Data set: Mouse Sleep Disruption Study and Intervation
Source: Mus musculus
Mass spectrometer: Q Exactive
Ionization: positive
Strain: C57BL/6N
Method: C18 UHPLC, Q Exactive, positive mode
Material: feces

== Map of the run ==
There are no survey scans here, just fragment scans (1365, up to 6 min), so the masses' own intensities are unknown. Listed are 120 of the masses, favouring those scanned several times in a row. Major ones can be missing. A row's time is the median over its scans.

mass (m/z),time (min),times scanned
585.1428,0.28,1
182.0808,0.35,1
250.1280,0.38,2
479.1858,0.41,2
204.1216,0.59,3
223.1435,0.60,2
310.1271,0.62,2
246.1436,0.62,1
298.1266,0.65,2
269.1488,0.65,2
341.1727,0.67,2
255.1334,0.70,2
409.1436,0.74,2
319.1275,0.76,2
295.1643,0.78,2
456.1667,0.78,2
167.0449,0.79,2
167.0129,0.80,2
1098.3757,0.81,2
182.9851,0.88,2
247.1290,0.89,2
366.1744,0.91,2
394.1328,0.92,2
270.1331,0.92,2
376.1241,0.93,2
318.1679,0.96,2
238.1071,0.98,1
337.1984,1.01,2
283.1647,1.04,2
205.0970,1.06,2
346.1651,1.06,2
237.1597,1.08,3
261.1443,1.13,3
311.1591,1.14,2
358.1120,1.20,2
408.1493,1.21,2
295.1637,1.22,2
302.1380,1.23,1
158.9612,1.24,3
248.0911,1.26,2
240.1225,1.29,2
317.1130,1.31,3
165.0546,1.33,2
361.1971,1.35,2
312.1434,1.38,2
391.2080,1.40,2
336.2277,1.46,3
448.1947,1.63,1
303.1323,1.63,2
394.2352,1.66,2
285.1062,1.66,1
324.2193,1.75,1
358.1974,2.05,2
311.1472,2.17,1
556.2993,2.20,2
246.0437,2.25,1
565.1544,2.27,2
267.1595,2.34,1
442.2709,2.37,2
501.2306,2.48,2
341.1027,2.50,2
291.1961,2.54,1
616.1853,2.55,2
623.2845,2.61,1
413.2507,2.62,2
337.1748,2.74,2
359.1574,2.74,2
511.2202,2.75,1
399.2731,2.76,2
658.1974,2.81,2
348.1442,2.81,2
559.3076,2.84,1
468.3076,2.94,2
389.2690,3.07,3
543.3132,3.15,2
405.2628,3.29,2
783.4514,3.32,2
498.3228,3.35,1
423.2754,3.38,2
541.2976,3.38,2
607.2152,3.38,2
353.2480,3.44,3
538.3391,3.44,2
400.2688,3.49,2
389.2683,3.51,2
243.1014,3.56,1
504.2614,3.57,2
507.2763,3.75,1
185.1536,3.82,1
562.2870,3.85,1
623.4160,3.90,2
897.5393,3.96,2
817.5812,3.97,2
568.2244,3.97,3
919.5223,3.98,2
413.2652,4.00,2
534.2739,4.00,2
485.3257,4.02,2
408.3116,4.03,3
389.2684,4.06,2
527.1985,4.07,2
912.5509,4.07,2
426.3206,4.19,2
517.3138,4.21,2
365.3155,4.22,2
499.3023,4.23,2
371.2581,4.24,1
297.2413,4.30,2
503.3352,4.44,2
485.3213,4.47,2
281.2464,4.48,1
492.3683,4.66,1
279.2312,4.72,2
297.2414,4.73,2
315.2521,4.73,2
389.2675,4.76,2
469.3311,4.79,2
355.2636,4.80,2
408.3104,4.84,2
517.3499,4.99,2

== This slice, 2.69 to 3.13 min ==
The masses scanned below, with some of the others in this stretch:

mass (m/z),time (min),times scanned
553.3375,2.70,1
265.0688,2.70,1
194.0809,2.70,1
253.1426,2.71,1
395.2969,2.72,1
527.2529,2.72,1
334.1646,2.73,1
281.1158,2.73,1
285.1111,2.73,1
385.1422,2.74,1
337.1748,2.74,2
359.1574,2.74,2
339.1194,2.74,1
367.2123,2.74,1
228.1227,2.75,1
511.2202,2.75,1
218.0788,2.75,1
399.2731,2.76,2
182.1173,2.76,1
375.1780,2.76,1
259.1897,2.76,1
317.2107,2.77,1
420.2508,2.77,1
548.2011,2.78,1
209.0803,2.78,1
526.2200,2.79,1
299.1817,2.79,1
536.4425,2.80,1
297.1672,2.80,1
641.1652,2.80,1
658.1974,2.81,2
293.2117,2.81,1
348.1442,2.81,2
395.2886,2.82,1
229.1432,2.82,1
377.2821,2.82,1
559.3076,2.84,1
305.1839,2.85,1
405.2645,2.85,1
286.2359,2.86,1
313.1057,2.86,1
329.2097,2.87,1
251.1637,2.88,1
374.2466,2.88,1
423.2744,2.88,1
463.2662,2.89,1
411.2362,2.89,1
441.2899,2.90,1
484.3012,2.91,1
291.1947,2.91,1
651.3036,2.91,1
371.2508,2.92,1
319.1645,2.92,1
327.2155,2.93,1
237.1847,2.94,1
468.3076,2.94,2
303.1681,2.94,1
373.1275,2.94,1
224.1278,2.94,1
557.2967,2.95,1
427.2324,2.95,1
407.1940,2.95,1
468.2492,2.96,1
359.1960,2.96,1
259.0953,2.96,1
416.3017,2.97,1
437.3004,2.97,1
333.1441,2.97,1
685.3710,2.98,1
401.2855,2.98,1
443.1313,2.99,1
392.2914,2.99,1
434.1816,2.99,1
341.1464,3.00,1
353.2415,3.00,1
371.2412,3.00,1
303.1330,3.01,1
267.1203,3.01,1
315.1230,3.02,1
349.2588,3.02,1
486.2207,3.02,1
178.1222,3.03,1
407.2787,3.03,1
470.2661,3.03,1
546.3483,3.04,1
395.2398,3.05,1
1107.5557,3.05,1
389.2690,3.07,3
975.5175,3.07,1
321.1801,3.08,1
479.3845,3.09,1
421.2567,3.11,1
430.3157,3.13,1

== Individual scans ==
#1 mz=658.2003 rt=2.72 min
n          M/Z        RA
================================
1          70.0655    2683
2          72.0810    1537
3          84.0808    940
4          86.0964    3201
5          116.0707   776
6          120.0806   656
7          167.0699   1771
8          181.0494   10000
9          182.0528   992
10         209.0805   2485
Best ion formula, uncertain: C28H36NO17+. This scan alone may not settle the call. (p = 0.69).
Assigned peaks:
  209.0805: C11H13O4+
  181.0494: C9H9O4+
  167.0699: C9H11O3+
  120.0806: C8H10N+
  116.0707: C5H10NO2+
  86.0964: C5H12N+
  84.0808: C5H10N+
  72.0810: C4H10N+
  70.0655: C4H8N+

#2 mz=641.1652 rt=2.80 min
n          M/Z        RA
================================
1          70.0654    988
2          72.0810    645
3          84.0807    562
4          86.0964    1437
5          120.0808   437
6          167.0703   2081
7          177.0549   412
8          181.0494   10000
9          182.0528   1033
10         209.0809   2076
Fragments with one fitting formula: 86.0964 C5H12N+, 84.0807 C5H10N+, 72.0810 C4H10N+, 70.0654 C4H8N+.

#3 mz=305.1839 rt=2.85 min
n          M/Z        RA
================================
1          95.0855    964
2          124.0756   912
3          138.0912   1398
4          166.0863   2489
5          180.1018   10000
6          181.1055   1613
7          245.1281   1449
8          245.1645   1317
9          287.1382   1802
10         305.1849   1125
Ion formula C17H25N2O3+; adduct and structure open. (p = 0.98).
Assigned peaks:
  305.1849: precursor
  245.1645: C15H21N2O+
  245.1281: C14H17N2O2+
  180.1018: C10H14NO2+
  166.0863: C9H12NO2+
  138.0912: C8H12NO+
  124.0756: C7H10NO+
  95.0855: C7H11+

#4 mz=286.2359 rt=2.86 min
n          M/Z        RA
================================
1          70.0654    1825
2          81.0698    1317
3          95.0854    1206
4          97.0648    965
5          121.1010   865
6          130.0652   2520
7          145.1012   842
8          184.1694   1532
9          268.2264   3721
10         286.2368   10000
Best ion formula, uncertain: C16H32NO3+. This scan alone may not settle the call. (p = 0.86).
Assigned peaks:
  286.2368: precursor
  268.2264: C16H30NO2+
  184.1694: C11H22NO+
  145.1012: C11H13+
  121.1010: C9H13+
  97.0648: C6H9O+
  95.0854: C7H11+
  81.0698: C6H9+
  70.0654: C4H8N+

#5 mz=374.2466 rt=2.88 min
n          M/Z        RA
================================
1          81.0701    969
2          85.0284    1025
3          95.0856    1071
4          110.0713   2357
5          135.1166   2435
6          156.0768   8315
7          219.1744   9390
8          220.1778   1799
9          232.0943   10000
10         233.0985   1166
Fragments with one fitting formula: 135.1166 C10H15+, 95.0856 C7H11+, 85.0284 C4H5O2+, 81.0701 C6H9+.

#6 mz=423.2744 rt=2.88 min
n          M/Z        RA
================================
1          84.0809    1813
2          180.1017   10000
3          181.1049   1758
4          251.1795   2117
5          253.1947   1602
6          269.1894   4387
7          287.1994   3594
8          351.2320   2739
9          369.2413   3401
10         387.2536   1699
Neutral losses: 2 H2O to 387.2536, 3 H2O to 369.2413. Fragments with one fitting formula: 84.0809 C5H10N+.

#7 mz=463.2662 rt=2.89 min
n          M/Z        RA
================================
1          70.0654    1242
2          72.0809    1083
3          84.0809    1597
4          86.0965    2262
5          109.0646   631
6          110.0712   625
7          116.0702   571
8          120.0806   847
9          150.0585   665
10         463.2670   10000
Fragments with one fitting formula: 120.0806 C8H10N+, 116.0702 C5H10NO2+, 86.0965 C5H12N+, 84.0809 C5H10N+, 72.0809 C4H10N+, 70.0654 C4H8N+.

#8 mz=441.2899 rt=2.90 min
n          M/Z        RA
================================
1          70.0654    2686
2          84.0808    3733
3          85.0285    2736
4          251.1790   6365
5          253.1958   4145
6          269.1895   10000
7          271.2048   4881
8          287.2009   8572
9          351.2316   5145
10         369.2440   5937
Fragments with one fitting formula: 85.0285 C4H5O2+, 84.0808 C5H10N+, 70.0654 C4H8N+.

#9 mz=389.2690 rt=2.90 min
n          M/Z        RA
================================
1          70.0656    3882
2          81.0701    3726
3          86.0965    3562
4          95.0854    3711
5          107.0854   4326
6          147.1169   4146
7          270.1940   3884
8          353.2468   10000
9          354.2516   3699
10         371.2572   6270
Neutral losses: H2O to 371.2572, 2 H2O to 353.2468. Fragments with one fitting formula: 147.1169 C11H15+, 107.0854 C8H11+, 95.0854 C7H11+, 86.0965 C5H12N+, 81.0701 C6H9+, 70.0656 C4H8N+.

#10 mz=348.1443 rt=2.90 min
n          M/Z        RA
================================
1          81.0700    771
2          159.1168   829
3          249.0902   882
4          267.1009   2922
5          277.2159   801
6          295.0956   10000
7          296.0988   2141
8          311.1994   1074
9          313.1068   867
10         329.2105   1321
Likely formula C18H18O6 ([M+NH4]+, ion C18H22NO6+). (p = 0.95).
Ranked candidates for C18H18O6 [M+NH4]+:
  0.20 O=C(O)CCc1ccc(O)c(-c2cc(CCC(=O)O)ccc2O)c1
  0.05 2,2-bis(3-hydroxyphenyl)hexanedioic acid, O=C(O)CCCC(C(=O)O)(c1cccc(O)c1)c1cccc(O)c1
  0.75 not listed
Assigned peaks:
  313.1068: C18H17O5+
  295.0956: C18H15O4+
  267.1009: C17H15O3+
  249.0902: C17H13O2+
  159.1168: C12H15+
  81.0700: C6H9+

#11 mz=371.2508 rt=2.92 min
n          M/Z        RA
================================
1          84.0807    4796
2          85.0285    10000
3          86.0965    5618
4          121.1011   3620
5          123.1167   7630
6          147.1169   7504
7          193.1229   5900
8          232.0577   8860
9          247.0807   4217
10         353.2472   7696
Fragments with one fitting formula: 147.1169 C11H15+, 123.1167 C9H15+, 121.1011 C9H13+, 86.0965 C5H12N+, 85.0285 C4H5O2+, 84.0807 C5H10N+.

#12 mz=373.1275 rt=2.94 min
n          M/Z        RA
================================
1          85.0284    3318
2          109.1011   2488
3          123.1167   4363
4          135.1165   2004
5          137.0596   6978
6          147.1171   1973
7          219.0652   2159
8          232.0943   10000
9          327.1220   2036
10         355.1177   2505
Neutral losses: H2O to 355.1177, CH2O2 to 327.1220. Fragments with one fitting formula: 147.1171 C11H15+, 135.1165 C10H15+, 123.1167 C9H15+, 109.1011 C8H13+, 85.0284 C4H5O2+.

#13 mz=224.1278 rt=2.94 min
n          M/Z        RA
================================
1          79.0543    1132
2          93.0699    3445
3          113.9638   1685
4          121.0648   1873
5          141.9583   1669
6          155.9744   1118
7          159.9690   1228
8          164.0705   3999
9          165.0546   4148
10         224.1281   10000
Ion formula C12H18NO3+; adduct and structure open. This scan alone may not settle the call. (p = 0.96).
Assigned peaks:
  224.1281: precursor
  165.0546: C9H9O3+
  164.0705: C9H10NO2+
  121.0648: C8H9O+
  93.0699: C7H9+
  79.0543: C6H7+

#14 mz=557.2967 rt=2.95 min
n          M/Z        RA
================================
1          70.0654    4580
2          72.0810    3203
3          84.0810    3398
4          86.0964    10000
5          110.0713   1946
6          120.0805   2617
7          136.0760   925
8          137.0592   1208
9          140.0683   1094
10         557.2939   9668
Best ion formula, uncertain: C27H42N4NaO7+. This ion alone may not settle the call. (p = 0.71).
Assigned peaks:
  557.2939: precursor
  140.0683: C5H11NNaO2+
  137.0592: C8H9O2+
  136.0760: C8H10NO+
  120.0805: C8H10N+
  110.0713: C5H8N3+
  86.0964: C5H12N+
  84.0810: C5H10N+
  72.0810: C4H10N+
  70.0654: C4H8N+

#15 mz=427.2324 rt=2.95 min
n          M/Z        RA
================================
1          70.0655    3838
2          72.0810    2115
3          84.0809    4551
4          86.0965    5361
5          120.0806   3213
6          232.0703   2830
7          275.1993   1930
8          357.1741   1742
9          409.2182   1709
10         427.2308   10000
Fragments with one fitting formula: 120.0806 C8H10N+, 86.0965 C5H12N+, 84.0809 C5H10N+, 72.0810 C4H10N+, 70.0655 C4H8N+. Candidate ion formulas, none certain: C23H31N4O4+, score 0.21.

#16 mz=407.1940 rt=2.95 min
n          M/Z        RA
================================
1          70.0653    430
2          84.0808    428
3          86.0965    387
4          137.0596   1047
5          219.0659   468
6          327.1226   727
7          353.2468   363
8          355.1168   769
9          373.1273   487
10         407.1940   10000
Likely formula C22H28N2O4 ([M+Na]+, ion C22H28N2NaO4+). This ion alone may not settle the call. (p = 0.78).
Assigned peaks:
  407.1940: precursor
  219.0659: C12H11O4+
  137.0596: C8H9O2+
  86.0965: C5H12N+
  84.0808: C5H10N+
  70.0653: C4H8N+

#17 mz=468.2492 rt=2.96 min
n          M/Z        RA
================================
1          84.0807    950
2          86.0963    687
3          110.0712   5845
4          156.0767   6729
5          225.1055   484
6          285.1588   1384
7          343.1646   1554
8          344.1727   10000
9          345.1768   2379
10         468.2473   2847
Fragments with one fitting formula: 86.0963 C5H12N+, 84.0807 C5H10N+.

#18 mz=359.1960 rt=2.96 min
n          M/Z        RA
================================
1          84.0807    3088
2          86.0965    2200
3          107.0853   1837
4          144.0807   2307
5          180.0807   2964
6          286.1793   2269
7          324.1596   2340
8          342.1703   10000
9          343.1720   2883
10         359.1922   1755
Likely formula C20H26N2O4 ([M+H]+, ion C20H27N2O4+). (p = 0.76).
Ranked candidates for C20H26N2O4 [M+H]+:
  0.17 O=C(O)CCCCCCCC1NC(C(=O)O)Cc2c1[nH]c1ccccc21 (in silico)
  0.83 not listed
Assigned peaks:
  359.1922: precursor
  342.1703: C20H24NO4+
  324.1596: C20H22NO3+
  286.1793: C18H24NO2+
  180.0807: C13H10N+
  144.0807: C10H10N+
  107.0853: C8H11+
  86.0965: C5H12N+
  84.0807: C5H10N+

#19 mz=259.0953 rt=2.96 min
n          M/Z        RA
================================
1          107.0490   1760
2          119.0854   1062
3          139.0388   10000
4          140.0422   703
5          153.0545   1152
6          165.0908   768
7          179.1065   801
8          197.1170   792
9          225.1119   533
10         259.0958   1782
Likely formula C15H14O4 ([M+H]+, ion C15H15O4+). (p = 0.85).
Ranked candidates for C15H14O4 [M+H]+:
  0.13 Apigeniflavan, Oc1ccc(C2CCc3c(O)cc(O)cc3O2)cc1
  0.11 5'-Hydroxyequol, Oc1ccc(C2COc3cc(O)cc(O)c3C2)cc1
  0.76 not listed
Assigned peaks:
  259.0958: precursor
  153.0545: C8H9O3+
  139.0388: C7H7O3+
  119.0854: C9H11+
  107.0490: C7H7O+

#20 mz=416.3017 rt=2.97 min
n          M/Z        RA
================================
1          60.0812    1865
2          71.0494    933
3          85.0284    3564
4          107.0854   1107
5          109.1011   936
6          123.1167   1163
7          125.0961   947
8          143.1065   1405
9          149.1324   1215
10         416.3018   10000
CAR 15:1;O2, C22H41NO6, [M+H]+; acylcarnitine by its class-specific fragments.
Assigned peaks:
  416.3018: precursor
  149.1324: C11H17+
  143.1065: C8H15O2+
  125.0961: C8H13O+
  123.1167: C9H15+
  109.1011: C8H13+
  107.0854: C8H11+
  85.0284: C4H5O2+
  71.0494: C4H7O+
  60.0812: C3H10N+

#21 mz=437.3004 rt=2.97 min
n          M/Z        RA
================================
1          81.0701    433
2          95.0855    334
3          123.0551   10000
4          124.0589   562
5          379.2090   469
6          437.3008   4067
Candidate ion formulas, none certain: C24H41N2O5+, score 0.51. Under C24H41N2O5+: fragments: 123.0551 C6H7N2O+, 81.0701 C6H9+.

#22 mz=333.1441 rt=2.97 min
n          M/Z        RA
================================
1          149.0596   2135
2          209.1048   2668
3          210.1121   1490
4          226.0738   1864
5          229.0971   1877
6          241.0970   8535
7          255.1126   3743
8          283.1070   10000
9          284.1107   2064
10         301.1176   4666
Likely formula C17H20N2O5 ([M+H]+, ion C17H21N2O5+). (p = 0.94).
Assigned peaks:
  301.1176: C16H17N2O4+
  283.1070: C16H15N2O3+
  255.1126: C15H15N2O2+
  241.0970: C14H13N2O2+
  229.0971: C13H13N2O2+
  226.0738: C13H10N2O2+•
  210.1121: C11H16NO3+
  209.1048: C11H15NO3+•
  149.0596: C9H9O2+

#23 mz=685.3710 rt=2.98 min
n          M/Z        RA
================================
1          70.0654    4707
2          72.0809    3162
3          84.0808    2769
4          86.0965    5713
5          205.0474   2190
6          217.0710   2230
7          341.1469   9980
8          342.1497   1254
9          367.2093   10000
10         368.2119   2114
Fragments with one fitting formula: 86.0965 C5H12N+, 84.0808 C5H10N+, 72.0809 C4H10N+, 70.0654 C4H8N+.

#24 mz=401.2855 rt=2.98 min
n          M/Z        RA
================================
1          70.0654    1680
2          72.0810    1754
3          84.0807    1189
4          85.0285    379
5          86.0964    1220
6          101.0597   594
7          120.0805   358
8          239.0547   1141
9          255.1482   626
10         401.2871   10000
Fragments with one fitting formula: 120.0805 C8H10N+, 86.0964 C5H12N+, 85.0285 C4H5O2+, 84.0807 C5H10N+, 72.0810 C4H10N+, 70.0654 C4H8N+.

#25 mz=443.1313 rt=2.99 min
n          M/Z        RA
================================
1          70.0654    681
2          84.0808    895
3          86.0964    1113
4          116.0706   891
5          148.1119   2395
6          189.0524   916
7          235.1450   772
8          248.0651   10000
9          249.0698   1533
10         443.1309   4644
Fragments with one fitting formula: 148.1119 C10H14N+, 116.0706 C5H10NO2+, 86.0964 C5H12N+, 84.0808 C5H10N+, 70.0654 C4H8N+.

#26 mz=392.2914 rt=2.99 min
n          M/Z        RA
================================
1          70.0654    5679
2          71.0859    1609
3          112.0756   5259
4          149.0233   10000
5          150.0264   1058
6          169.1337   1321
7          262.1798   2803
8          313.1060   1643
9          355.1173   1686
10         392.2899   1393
Fragments with one fitting formula: 71.0859 C5H11+, 70.0654 C4H8N+.

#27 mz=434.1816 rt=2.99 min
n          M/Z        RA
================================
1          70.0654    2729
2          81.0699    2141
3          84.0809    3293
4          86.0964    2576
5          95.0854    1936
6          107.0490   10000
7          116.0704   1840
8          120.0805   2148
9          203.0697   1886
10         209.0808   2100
Ion formula C22H28NO8+; adduct and structure open. This scan alone may not settle the call. (p = 0.94).
Assigned peaks:
  209.0808: C11H13O4+
  203.0697: C12H11O3+
  107.0490: C7H7O+
  95.0854: C7H11+
  81.0699: C6H9+

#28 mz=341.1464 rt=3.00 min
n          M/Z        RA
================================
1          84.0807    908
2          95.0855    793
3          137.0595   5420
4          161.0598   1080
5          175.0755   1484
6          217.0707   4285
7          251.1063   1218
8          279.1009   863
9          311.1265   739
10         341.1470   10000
Best ion formula, uncertain: C17H22N2NaO4+. This ion alone may not settle the call. (p = 0.81).
Assigned peaks:
  341.1470: precursor
  251.1063: C17H15O2+
  217.0707: C10H12NNaO3+•
  175.0755: C11H11O2+
  161.0598: C10H9O2+
  137.0595: C8H9O2+
  95.0855: C7H11+
  84.0807: C5H10N+

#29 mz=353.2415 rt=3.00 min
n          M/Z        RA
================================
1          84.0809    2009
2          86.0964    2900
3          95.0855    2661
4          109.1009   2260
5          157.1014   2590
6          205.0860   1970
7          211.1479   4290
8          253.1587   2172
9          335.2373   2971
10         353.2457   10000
Fragments with one fitting formula: 109.1009 C8H13+, 95.0855 C7H11+, 86.0964 C5H12N+, 84.0809 C5H10N+.

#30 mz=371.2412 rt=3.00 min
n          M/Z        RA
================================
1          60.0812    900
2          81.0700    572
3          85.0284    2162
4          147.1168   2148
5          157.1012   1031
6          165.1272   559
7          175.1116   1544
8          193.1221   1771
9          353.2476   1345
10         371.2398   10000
Fragments with one fitting formula: 157.1012 C12H13+, 147.1168 C11H15+, 85.0284 C4H5O2+, 81.0700 C6H9+, 60.0812 C3H10N+.

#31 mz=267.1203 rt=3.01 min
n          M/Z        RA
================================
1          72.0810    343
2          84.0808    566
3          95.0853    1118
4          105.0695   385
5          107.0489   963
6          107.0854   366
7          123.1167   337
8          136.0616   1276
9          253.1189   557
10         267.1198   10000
Fragments with one fitting formula: 123.1167 C9H15+, 107.0854 C8H11+, 105.0695 C8H9+, 95.0853 C7H11+, 84.0808 C5H10N+, 72.0810 C4H10N+.

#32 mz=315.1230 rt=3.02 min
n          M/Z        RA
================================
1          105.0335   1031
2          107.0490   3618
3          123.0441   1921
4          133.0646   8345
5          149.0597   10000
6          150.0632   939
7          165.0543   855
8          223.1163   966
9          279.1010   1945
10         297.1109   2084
Likely formula C18H18O5 ([M+H]+, ion C18H19O5+). (p = 0.94). Class: Furanoid lignans.
Ranked candidates for C18H18O5 [M+H]+:
  0.26 5-Hydroxyenterolactone, O=C1OCC(Cc2cccc(O)c2)C1Cc1cc(O)cc(O)c1
  0.10 4'-Hydroxyenterolactone, O=C1OCC(Cc2ccc(O)c(O)c2)C1Cc1cccc(O)c1
  0.08 4-Hydroxyenterolactone, O=C1OCC(Cc2cccc(O)c2)C1Cc1ccc(O)c(O)c1
  0.04 6'-Hydroxyenterolactone, O=C1OCC(Cc2cc(O)ccc2O)C1Cc1cccc(O)c1
  0.04 6-Hydroxyenterolactone, O=C1OCC(Cc2cccc(O)c2)C1Cc1cc(O)ccc1O
  0.48 not listed
Assigned peaks:
  297.1109: C18H17O4+
  279.1010: C18H15O3+
  165.0543: C9H9O3+
  149.0597: C9H9O2+
  133.0646: C9H9O+
  123.0441: C7H7O2+
  107.0490: C7H7O+
  105.0335: C7H5O+

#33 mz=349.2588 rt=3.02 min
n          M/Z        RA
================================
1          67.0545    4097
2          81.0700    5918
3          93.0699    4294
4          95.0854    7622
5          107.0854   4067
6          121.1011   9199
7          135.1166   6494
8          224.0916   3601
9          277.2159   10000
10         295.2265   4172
Neutral losses: 3 H2O to 295.2265. Fragments with one fitting formula: 135.1166 C10H15+, 121.1011 C9H13+, 107.0854 C8H11+, 95.0854 C7H11+, 93.0699 C7H9+, 81.0700 C6H9+, 67.0545 C5H7+. Candidate ion formulas, none certain: C19H33N4O2+, score 0.16.

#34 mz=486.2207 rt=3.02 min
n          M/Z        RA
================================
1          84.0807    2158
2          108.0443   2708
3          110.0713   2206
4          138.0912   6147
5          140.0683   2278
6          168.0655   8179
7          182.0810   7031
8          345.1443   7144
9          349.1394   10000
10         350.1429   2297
Fragments with one fitting formula: 84.0807 C5H10N+.

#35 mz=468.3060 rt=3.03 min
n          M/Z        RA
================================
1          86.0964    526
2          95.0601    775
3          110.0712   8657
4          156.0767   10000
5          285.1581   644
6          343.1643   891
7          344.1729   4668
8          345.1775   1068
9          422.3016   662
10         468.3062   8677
Likely formula C24H41N3O6 ([M+H]+, ion C24H42N3O6+). (p = 0.87). Class: Carboxylic acids and derivatives. This scan alone may not settle the call.
Assigned peaks:
  468.3062: precursor
  422.3016: C23H40N3O4+
  156.0767: C6H10N3O2+
  110.0712: C5H8N3+
  95.0601: C5H7N2+
  86.0964: C5H12N+

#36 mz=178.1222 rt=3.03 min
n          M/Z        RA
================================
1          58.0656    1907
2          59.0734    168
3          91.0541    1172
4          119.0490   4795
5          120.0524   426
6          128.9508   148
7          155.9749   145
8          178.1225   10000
Ion formula C11H16NO+; adduct and structure open. (p = 1.00). Class: Benzene and substituted derivatives.
Ranked candidates for C11H16NO [M]+:
  0.34 (3-formylphenyl)methyl-trimethylazanium, C[N+](C)(C)Cc1cccc(C=O)c1
  0.27 (2-formylphenyl)methyl-trimethylazanium, C[N+](C)(C)Cc1ccccc1C=O
  0.16 trimethyl(phenacyl)azanium, C[N+](C)(C)CC(=O)c1ccccc1
  0.04 (4-formylphenyl)methyl-trimethylazanium, C[N+](C)(C)Cc1ccc(C=O)cc1
  0.19 not listed
Assigned peaks:
  178.1225: precursor
  119.0490: C8H7O+
  91.0541: C7H7+
  58.0656: C3H8N+

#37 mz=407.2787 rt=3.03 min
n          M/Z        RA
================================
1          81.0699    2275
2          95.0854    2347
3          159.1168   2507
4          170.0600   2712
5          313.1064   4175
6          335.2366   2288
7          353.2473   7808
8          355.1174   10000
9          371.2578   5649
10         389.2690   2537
Likely formula C24H38O5 ([M+H]+, ion C24H39O5+). (p = 0.76).
Assigned peaks:
  389.2690: C24H37O4+
  371.2578: C24H35O3+
  353.2473: C24H33O2+
  335.2366: C24H31O+
  159.1168: C12H15+
  95.0854: C7H11+
  81.0699: C6H9+

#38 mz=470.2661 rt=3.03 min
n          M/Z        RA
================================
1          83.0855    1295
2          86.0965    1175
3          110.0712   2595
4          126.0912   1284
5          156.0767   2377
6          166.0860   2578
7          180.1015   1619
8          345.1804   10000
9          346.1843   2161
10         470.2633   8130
Fragments with one fitting formula: 86.0965 C5H12N+, 83.0855 C6H11+.

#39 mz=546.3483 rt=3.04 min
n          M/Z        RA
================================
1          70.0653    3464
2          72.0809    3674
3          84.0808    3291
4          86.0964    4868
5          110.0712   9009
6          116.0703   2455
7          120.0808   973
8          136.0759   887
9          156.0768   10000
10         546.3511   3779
Fragments with one fitting formula: 136.0759 C8H10NO+, 120.0808 C8H10N+, 116.0703 C5H10NO2+, 86.0964 C5H12N+, 84.0808 C5H10N+, 72.0809 C4H10N+, 70.0653 C4H8N+.

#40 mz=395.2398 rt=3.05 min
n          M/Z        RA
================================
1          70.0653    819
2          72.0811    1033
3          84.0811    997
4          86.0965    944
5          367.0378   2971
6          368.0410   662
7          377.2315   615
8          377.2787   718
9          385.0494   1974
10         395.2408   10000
Fragments with one fitting formula: 86.0965 C5H12N+, 84.0811 C5H10N+, 72.0811 C4H10N+, 70.0653 C4H8N+.

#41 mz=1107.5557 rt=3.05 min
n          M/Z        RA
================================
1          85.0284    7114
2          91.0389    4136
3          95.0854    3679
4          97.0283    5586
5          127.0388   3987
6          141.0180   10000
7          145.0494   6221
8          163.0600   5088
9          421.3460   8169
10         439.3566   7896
[M+H]+ of C53H86O24; a weak lead is CC1(C)CC2C3=CCC4C5(C)CCC(OC6OC(C(=O)O)C(O)C(O)C6OC6OC(CO)C(O)C(O)C6OC6OC(CO)C(O)C(O)C6O)C(C)(CO)C5CCC4(C)C3(C)CCC2(C)C(OC2OCC(O)C(O)C2O)C1O or something close to it. (p = 0.53). Class: Prenol lipids.
Assigned peaks:
  439.3566: C30H47O2+
  421.3460: C30H45O+
  163.0600: C6H11O5+
  145.0494: C6H9O4+
  141.0180: C6H5O4+
  127.0388: C6H7O3+
  97.0283: C5H5O2+
  95.0854: C7H11+
  91.0389: C3H7O3+
  85.0284: C4H5O2+

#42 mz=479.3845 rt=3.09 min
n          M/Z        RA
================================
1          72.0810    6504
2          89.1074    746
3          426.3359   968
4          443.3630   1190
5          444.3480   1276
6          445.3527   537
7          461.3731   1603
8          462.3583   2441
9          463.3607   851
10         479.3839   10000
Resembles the [M+H]+ spectrum of a known compound (CC(CCC(=O)NCCCCN)C1CCC2C3C(O)CC4CC(O)CCC4(C)C3CCC12C, m/z 463.3894); the precursor differs by +O. Formula C28H50N2O4, [M+H]+. The link is tentative.
Assigned peaks:
  479.3839: precursor
  462.3583: C28H48NO4+
  461.3731: C28H49N2O3+
  444.3480: C28H46NO3+
  443.3630: C28H47N2O2+
  426.3359: C28H44NO2+
  89.1074: C4H13N2+
  72.0810: C4H10N+

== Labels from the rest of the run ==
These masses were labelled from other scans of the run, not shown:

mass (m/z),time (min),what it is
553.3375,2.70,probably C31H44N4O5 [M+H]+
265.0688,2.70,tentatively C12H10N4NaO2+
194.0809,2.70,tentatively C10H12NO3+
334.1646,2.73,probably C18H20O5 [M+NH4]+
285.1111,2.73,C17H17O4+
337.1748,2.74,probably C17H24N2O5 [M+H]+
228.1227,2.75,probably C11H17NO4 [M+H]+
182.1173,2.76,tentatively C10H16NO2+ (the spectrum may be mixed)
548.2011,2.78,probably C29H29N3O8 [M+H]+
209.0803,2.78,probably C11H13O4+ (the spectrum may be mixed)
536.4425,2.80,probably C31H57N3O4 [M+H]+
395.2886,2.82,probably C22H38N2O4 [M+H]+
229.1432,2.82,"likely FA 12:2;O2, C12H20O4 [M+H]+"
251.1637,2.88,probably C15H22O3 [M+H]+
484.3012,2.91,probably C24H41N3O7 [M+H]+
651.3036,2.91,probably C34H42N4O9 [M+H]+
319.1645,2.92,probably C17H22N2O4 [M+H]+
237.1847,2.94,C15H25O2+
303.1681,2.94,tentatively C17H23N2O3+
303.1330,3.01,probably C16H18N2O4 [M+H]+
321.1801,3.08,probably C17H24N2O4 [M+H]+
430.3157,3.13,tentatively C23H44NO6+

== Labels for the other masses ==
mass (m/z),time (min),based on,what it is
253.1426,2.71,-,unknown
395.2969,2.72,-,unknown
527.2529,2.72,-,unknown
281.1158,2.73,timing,probably [M+H-2H2O]+ of the molecule that gives 334.1646 (C18H20O5)
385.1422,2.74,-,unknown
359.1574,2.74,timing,probably [M+Na]+ of the molecule that gives 337.1748 (C17H24N2O5)
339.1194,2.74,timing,probably [M+Na]+ of the molecule that gives 334.1646 (C18H20O5)
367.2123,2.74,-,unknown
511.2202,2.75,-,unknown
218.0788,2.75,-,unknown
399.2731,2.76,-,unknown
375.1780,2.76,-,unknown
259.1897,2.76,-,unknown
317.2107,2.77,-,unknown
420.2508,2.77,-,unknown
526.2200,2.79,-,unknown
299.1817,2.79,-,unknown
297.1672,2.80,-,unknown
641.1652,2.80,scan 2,unknown
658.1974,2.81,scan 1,tentatively C28H36NO17+
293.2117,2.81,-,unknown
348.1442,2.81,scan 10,probably C18H18O6 [M+NH4]+
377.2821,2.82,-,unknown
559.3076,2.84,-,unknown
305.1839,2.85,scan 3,C17H25N2O3+
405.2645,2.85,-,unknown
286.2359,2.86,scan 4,tentatively C16H32NO3+
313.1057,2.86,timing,probably [M+H-H2O]+ of the molecule that gives 348.1442 (C18H18O6)
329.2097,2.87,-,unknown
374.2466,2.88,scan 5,unknown
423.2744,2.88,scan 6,unknown
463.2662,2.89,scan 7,unknown
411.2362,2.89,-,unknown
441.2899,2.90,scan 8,unknown
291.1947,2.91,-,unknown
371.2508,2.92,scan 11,unknown
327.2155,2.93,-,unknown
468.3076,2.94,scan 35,probably C24H41N3O6 [M+H]+
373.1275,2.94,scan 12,unknown
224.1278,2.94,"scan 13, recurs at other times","probably C12H18NO3+ (perhaps background, or a peak's tail)"
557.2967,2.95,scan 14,tentatively C27H42N4NaO7+
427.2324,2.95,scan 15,unknown
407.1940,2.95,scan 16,probably C22H28N2O4 [M+Na]+
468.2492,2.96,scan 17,unknown
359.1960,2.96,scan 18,probably C20H26N2O4 [M+H]+
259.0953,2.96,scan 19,probably C15H14O4 [M+H]+
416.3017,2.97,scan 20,"CAR 15:1;O2, C22H41NO6 [M+H]+"
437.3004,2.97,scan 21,unknown
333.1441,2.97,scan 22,probably C17H20N2O5 [M+H]+
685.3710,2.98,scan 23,unknown
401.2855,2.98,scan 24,unknown
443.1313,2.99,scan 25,unknown
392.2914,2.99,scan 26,unknown
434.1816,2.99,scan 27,probably C22H28NO8+
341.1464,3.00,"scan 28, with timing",probably [M+Na]+ of the molecule that gives 319.1645 (C17H22N2O4)
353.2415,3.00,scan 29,unknown
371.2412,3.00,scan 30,unknown
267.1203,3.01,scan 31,unknown
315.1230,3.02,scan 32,probably C18H18O5 [M+H]+
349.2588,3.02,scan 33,unknown
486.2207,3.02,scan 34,unknown
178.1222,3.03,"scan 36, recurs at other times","C11H16NO+ (perhaps background, or a peak's tail)"
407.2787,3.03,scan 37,probably C24H38O5 [M+H]+
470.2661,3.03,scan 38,unknown
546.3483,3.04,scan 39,unknown
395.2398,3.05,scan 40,unknown
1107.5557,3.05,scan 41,"tentatively CC1(C)CC2C3=CCC4C5(C)CCC(OC6OC(C(=O)O)C(O)C(O)C6OC6OC(CO)C(O)C(O)C6OC6OC(CO)C(O)C(O)C6O)C(C)(CO)C5CCC4(C)C3(C)CCC2(C)C(OC2OCC(O)C(O)C2O)C1O or an isomer, C53H86O24 [M+H]+"
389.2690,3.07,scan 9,unknown
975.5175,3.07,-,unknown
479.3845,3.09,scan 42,probably C28H50N2O4 [M+H]+
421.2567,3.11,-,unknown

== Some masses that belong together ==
- At 2.73 min, 3 masses probably come from one molecule, C18H20O5: 334.1646 [M+NH4]+, 339.1194 [M+Na]+ and 281.1158 [M+H-2H2O]+.
- At 2.74 min, 2 masses probably come from one molecule, C17H24N2O5: 337.1748 [M+H]+ and 359.1574 [M+Na]+.
- At 2.81 min, 2 masses probably come from one molecule, C18H18O6: 348.1442 [M+NH4]+ and 313.1057 [M+H-H2O]+.
- At 2.92 min, 2 masses probably come from one molecule, C17H22N2O4: 319.1645 [M+H]+ and 341.1464 [M+Na]+.